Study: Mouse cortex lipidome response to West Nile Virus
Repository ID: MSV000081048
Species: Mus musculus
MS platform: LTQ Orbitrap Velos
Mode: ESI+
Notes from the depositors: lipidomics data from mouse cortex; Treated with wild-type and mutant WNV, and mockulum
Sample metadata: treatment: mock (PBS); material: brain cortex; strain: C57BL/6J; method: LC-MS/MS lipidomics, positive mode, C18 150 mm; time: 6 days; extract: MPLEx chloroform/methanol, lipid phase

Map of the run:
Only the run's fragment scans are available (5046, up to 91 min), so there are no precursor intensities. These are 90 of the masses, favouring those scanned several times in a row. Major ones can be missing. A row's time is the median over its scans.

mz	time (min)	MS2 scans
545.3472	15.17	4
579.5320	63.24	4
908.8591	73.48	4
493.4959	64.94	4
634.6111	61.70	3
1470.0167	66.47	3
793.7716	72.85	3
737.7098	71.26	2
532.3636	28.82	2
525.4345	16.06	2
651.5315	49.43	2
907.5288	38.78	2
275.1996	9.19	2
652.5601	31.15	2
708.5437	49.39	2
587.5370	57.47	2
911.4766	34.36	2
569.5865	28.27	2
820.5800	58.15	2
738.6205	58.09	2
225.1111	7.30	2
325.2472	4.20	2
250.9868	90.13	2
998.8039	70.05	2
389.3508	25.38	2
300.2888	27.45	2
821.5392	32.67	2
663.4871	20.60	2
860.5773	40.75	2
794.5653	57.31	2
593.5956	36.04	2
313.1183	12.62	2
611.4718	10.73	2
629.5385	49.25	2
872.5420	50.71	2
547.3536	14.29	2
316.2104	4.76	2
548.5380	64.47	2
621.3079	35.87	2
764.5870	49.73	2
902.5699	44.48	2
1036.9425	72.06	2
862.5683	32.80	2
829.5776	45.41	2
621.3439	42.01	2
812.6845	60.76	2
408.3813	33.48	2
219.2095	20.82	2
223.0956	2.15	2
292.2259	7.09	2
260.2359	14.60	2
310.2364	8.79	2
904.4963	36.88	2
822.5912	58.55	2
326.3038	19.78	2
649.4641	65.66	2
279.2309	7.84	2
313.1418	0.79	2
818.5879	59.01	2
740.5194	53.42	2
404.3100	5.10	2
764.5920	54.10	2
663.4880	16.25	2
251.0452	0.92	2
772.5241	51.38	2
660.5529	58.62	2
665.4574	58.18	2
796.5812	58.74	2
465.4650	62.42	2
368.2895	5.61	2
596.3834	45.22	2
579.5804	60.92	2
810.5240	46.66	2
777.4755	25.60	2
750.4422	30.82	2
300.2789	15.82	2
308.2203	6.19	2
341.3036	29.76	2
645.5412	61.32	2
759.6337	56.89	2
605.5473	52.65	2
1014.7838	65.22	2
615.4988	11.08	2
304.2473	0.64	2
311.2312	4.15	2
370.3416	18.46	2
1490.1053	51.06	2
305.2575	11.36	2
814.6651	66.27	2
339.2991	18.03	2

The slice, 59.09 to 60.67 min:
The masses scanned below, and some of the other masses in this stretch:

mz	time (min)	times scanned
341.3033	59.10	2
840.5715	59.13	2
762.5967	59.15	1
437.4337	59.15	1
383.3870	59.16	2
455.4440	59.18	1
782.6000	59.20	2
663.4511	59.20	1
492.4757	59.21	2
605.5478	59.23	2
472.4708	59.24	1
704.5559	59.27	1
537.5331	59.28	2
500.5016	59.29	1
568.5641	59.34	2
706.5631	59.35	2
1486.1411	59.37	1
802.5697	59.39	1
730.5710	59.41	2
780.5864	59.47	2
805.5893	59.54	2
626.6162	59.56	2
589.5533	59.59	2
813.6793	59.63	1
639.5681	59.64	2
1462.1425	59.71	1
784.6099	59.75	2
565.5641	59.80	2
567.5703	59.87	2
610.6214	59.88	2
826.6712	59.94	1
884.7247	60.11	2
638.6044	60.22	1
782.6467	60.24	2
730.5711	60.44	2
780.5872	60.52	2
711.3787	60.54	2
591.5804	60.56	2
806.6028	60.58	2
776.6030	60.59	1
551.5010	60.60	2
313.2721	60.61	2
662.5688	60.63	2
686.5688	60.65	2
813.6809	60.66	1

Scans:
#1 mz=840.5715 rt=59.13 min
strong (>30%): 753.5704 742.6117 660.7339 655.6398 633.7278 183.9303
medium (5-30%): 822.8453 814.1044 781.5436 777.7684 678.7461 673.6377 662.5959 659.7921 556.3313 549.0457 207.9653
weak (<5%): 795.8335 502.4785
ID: Tentative composition C46H83NO10P+.

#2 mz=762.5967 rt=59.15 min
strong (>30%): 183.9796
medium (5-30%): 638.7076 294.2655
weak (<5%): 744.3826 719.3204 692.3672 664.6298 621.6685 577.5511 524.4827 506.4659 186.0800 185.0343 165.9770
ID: Tentatively the lipid PC 34:0 (C42H84NO8P, [M+H]+). A better scan would help confirm this.

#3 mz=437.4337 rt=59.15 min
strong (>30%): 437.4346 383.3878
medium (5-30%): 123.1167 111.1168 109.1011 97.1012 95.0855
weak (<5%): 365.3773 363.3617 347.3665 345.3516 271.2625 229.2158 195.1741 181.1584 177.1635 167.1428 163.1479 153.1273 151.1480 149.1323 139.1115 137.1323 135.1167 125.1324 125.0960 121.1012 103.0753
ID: Tentative composition C29H57O2+. Another ion of the same compound would help confirm this.
Annotated peaks: 95.0855 C7H11+ | 97.1012 C7H13+ | 103.0753 C5H11O2+ | 109.1011 C8H13+ | 111.1168 C8H15+ | 121.1012 C9H13+ | 123.1167 C9H15+ | 125.0960 C8H13O+ | 125.1324 C9H17+ | 135.1167 C10H15+ | 137.1323 C10H17+ | 139.1115 C9H15O+ | 149.1323 C11H17+ | 153.1273 C10H17O+ | 163.1479 C12H19+ | 167.1428 C11H19O+ | 363.3617 C25H47O+ | 365.3773 C25H49O+ | 383.3878 C25H51O2+ | 437.4346 C29H57O2+ (precursor)

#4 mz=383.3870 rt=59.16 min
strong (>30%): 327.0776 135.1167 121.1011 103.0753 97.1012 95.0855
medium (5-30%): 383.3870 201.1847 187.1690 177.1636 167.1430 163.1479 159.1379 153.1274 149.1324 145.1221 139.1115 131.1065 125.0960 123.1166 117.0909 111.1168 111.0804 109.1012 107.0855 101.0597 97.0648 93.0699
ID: Tentative composition C25H51O2+. Class: Fatty Acyls.
Annotated peaks: 93.0699 C7H9+ | 95.0855 C7H11+ | 97.0648 C6H9O+ | 97.1012 C7H13+ | 101.0597 C5H9O2+ | 103.0753 C5H11O2+ | 107.0855 C8H11+ | 109.1012 C8H13+ | 111.0804 C7H11O+ | 111.1168 C8H15+ | 117.0909 C6H13O2+ | 121.1011 C9H13+ | 123.1166 C9H15+ | 125.0960 C8H13O+ | 131.1065 C7H15O2+ | 135.1167 C10H15+ | 139.1115 C9H15O+ | 145.1221 C8H17O2+ | 149.1324 C11H17+ | 153.1274 C10H17O+ | 159.1379 C9H19O2+ | 163.1479 C12H19+ | 167.1430 C11H19O+ | 177.1636 C13H21+ | 187.1690 C11H23O2+ | 201.1847 C12H25O2+ | 383.3870 C25H51O2+ (precursor)

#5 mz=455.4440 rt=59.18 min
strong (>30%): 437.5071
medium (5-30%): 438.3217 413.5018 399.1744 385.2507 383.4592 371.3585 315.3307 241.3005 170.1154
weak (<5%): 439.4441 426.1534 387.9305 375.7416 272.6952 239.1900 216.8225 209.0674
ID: Tentative composition C29H59O3+. A better scan would help confirm this. Some main peaks are unassigned, so the spectrum may be mixed.

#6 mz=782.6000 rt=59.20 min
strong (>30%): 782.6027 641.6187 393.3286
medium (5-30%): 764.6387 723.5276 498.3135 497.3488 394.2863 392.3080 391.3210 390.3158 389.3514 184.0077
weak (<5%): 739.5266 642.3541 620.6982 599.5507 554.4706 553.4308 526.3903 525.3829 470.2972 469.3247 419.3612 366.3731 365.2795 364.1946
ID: Tentative composition C45H85NO7P+. A better scan would help confirm this.

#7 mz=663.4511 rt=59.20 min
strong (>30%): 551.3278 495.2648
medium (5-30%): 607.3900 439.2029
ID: Likely Tris(2,4-di-tert-butylphenyl)phosphate, CC(C)(C)c1ccc(OP(=O)(Oc2ccc(C(C)(C)C)cc2C(C)(C)C)Oc2ccc(C(C)(C)C)cc2C(C)(C)C)c(C(C)(C)C)c1 (C42H63O4P, [M+H]+).
Annotated peaks: 439.2029 C26H32O4P+ | 495.2648 C30H40O4P+ | 551.3278 C34H48O4P+ | 607.3900 C38H56O4P+
Ranked candidates for C42H63O4P [M+H]+: Tris(2,4-di-tert-butylphenyl)phosphate, CC(C)(C)c1ccc(OP(=O)(Oc2ccc(C(C)(C)C)cc2C(C)(C)C)Oc2ccc(C(C)(C)C)cc2C(C)(C)C)c(C(C)(C)C)c1: 80% | tris(3,5-ditert-butylphenyl) phosphate, CC(C)(C)c1cc(OP(=O)(Oc2cc(C(C)(C)C)cc(C(C)(C)C)c2)Oc2cc(C(C)(C)C)cc(C(C)(C)C)c2)cc(C(C)(C)C)c1: 4% | other: 16%

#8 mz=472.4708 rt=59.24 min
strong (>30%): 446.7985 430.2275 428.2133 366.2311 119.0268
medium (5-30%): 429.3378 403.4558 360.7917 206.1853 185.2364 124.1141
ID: Tentative composition C29H62NO3+. A better scan would help confirm this.

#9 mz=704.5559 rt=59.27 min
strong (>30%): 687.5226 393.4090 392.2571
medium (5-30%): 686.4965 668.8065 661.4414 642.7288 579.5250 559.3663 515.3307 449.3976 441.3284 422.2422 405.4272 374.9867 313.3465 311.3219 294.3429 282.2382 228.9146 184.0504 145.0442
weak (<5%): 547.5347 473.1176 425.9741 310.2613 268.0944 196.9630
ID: Likely the lipid PE O-34:1 (C39H78NO7P, [M+H]+). A better scan would help confirm this.
Annotated peaks: 268.0944 C9H19NO6P+ | 313.3465 C21H45O+ | 392.2571 C19H39NO5P+ | 393.4090 C27H53O+ | 449.3976 C29H53O3+

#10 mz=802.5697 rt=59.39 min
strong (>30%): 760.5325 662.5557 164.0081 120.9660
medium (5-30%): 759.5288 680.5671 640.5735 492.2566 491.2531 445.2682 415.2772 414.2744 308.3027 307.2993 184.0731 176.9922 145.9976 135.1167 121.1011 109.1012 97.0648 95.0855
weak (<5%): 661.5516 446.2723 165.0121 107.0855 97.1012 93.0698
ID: Tentative composition C45H82NNaO7P+. A better scan would help confirm this.

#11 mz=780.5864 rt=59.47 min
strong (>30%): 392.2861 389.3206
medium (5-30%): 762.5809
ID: Ion formula C45H83NO7P+; adduct and structure open. A better scan would help confirm this.

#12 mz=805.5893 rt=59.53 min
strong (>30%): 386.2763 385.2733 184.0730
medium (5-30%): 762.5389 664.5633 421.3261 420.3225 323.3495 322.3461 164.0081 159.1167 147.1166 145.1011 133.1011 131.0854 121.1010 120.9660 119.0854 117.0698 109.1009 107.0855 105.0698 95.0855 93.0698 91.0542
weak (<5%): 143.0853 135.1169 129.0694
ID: Tentative composition C47H83NO7P+. The selected precursor is its M+1 isotope peak.

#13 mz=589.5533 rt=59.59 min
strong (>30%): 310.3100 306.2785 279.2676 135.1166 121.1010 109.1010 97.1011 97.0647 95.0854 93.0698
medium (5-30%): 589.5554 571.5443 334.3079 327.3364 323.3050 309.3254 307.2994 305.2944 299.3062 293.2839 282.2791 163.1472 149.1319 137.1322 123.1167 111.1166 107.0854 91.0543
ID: Tentative composition C39H73O3+.
Annotated peaks: 91.0543 C7H7+ | 93.0698 C7H9+ | 95.0854 C7H11+ | 97.0647 C6H9O+ | 97.1011 C7H13+ | 107.0854 C8H11+ | 109.1010 C8H13+ | 111.1166 C8H15+ | 121.1010 C9H13+ | 123.1167 C9H15+ | 135.1166 C10H15+ | 137.1322 C10H17+ | 149.1319 C11H17+ | 163.1472 C12H19+ | 279.2676 C19H35O+ | 293.2839 C20H37O+ | 307.2994 C21H39O+ | 571.5443 C39H71O2+ | 589.5554 C39H73O3+ (precursor)

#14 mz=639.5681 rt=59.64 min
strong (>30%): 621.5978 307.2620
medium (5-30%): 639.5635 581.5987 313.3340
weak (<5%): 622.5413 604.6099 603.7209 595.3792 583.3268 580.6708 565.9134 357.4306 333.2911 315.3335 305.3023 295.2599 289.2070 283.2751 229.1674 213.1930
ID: Tentative composition C43H75O3+. A better scan would help confirm this. Some main peaks are unassigned, so the spectrum may be mixed.

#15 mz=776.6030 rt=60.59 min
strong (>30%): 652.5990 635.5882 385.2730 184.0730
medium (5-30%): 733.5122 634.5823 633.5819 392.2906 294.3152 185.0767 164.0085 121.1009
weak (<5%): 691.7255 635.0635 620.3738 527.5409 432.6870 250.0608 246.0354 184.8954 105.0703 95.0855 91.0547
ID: Mass differences fit C2H8NO4P to 635.5882. Small ions: 121.1009 C9H13+.

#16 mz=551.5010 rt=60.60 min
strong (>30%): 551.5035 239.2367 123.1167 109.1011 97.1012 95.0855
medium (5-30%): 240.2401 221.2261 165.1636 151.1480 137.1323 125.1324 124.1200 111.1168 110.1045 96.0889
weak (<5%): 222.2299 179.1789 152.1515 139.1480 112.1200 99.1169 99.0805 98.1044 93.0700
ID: Ion formula C35H67O4+; adduct and structure open. Class: Glycerolipids.
Annotated peaks: 95.0855 C7H11+ | 97.1012 C7H13+ | 109.1011 C8H13+ | 111.1168 C8H15+ | 123.1167 C9H15+ | 125.1324 C9H17+ | 137.1323 C10H17+ | 151.1480 C11H19+ | 165.1636 C12H21+ | 221.2261 C16H29+ | 239.2367 C16H31O+ | 551.5035 C35H67O4+ (precursor)

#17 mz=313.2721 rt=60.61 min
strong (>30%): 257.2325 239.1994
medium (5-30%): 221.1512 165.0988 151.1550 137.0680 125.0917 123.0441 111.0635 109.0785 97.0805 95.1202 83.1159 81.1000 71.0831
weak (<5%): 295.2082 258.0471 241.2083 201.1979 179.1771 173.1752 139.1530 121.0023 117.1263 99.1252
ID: Tentative composition C19H37O3+. Some main peaks are unassigned, so the spectrum may be mixed.

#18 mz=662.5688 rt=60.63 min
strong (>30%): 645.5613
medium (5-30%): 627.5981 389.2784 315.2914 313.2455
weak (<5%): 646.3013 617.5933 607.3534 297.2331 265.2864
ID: Ion formula C41H76NO5+; adduct and structure open. A better scan would help confirm this. Some main peaks are unassigned, so the spectrum may be mixed.

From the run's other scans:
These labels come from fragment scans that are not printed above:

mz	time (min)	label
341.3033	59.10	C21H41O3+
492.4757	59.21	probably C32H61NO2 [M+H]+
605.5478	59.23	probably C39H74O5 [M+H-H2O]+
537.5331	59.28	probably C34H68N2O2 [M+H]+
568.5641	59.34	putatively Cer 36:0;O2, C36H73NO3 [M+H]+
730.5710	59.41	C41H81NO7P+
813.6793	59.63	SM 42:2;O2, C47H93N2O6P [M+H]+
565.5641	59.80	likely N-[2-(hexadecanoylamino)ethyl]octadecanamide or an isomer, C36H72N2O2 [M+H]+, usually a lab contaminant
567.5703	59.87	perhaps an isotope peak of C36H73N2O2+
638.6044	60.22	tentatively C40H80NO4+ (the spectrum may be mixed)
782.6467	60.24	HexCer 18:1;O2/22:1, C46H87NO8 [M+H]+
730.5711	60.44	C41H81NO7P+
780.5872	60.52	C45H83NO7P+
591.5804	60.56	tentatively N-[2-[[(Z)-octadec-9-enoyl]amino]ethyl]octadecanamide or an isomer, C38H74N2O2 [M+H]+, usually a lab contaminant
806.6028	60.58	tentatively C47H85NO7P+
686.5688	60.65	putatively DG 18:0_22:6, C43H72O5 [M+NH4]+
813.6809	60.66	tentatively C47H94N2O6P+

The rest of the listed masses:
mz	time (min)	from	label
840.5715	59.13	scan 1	tentatively C46H83NO10P+
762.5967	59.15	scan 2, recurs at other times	tentatively PC 34:0, C42H84NO8P [M+H]+ (perhaps background, or a peak's tail)
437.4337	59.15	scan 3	tentatively C29H57O2+
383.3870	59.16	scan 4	tentatively C25H51O2+
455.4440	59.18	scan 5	tentatively C29H59O3+ (the spectrum may be mixed)
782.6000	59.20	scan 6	tentatively C45H85NO7P+
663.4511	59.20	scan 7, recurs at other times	likely Tris(2,4-di-tert-butylphenyl)phosphate, C42H63O4P [M+H]+, usually a lab contaminant (perhaps background, or a peak's tail)
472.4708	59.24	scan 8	tentatively C29H62NO3+
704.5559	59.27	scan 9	likely PE O-34:1, C39H78NO7P [M+H]+
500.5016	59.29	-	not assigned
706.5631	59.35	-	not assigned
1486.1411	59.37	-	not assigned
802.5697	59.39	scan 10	tentatively C45H82NNaO7P+
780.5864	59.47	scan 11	probably C45H83NO7P+
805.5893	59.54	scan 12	perhaps an isotope peak of C47H83NO7P+
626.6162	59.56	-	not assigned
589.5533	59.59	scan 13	tentatively C39H73O3+
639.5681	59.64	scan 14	tentatively C43H75O3+ (the spectrum may be mixed)
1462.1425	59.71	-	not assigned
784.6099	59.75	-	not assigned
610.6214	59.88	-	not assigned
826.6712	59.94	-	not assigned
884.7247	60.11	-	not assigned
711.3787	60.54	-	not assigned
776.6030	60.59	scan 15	not assigned
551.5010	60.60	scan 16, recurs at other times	C35H67O4+ (perhaps background, or a peak's tail)
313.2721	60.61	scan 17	tentatively C19H37O3+ (the spectrum may be mixed)
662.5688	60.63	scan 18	probably C41H76NO5+ (the spectrum may be mixed)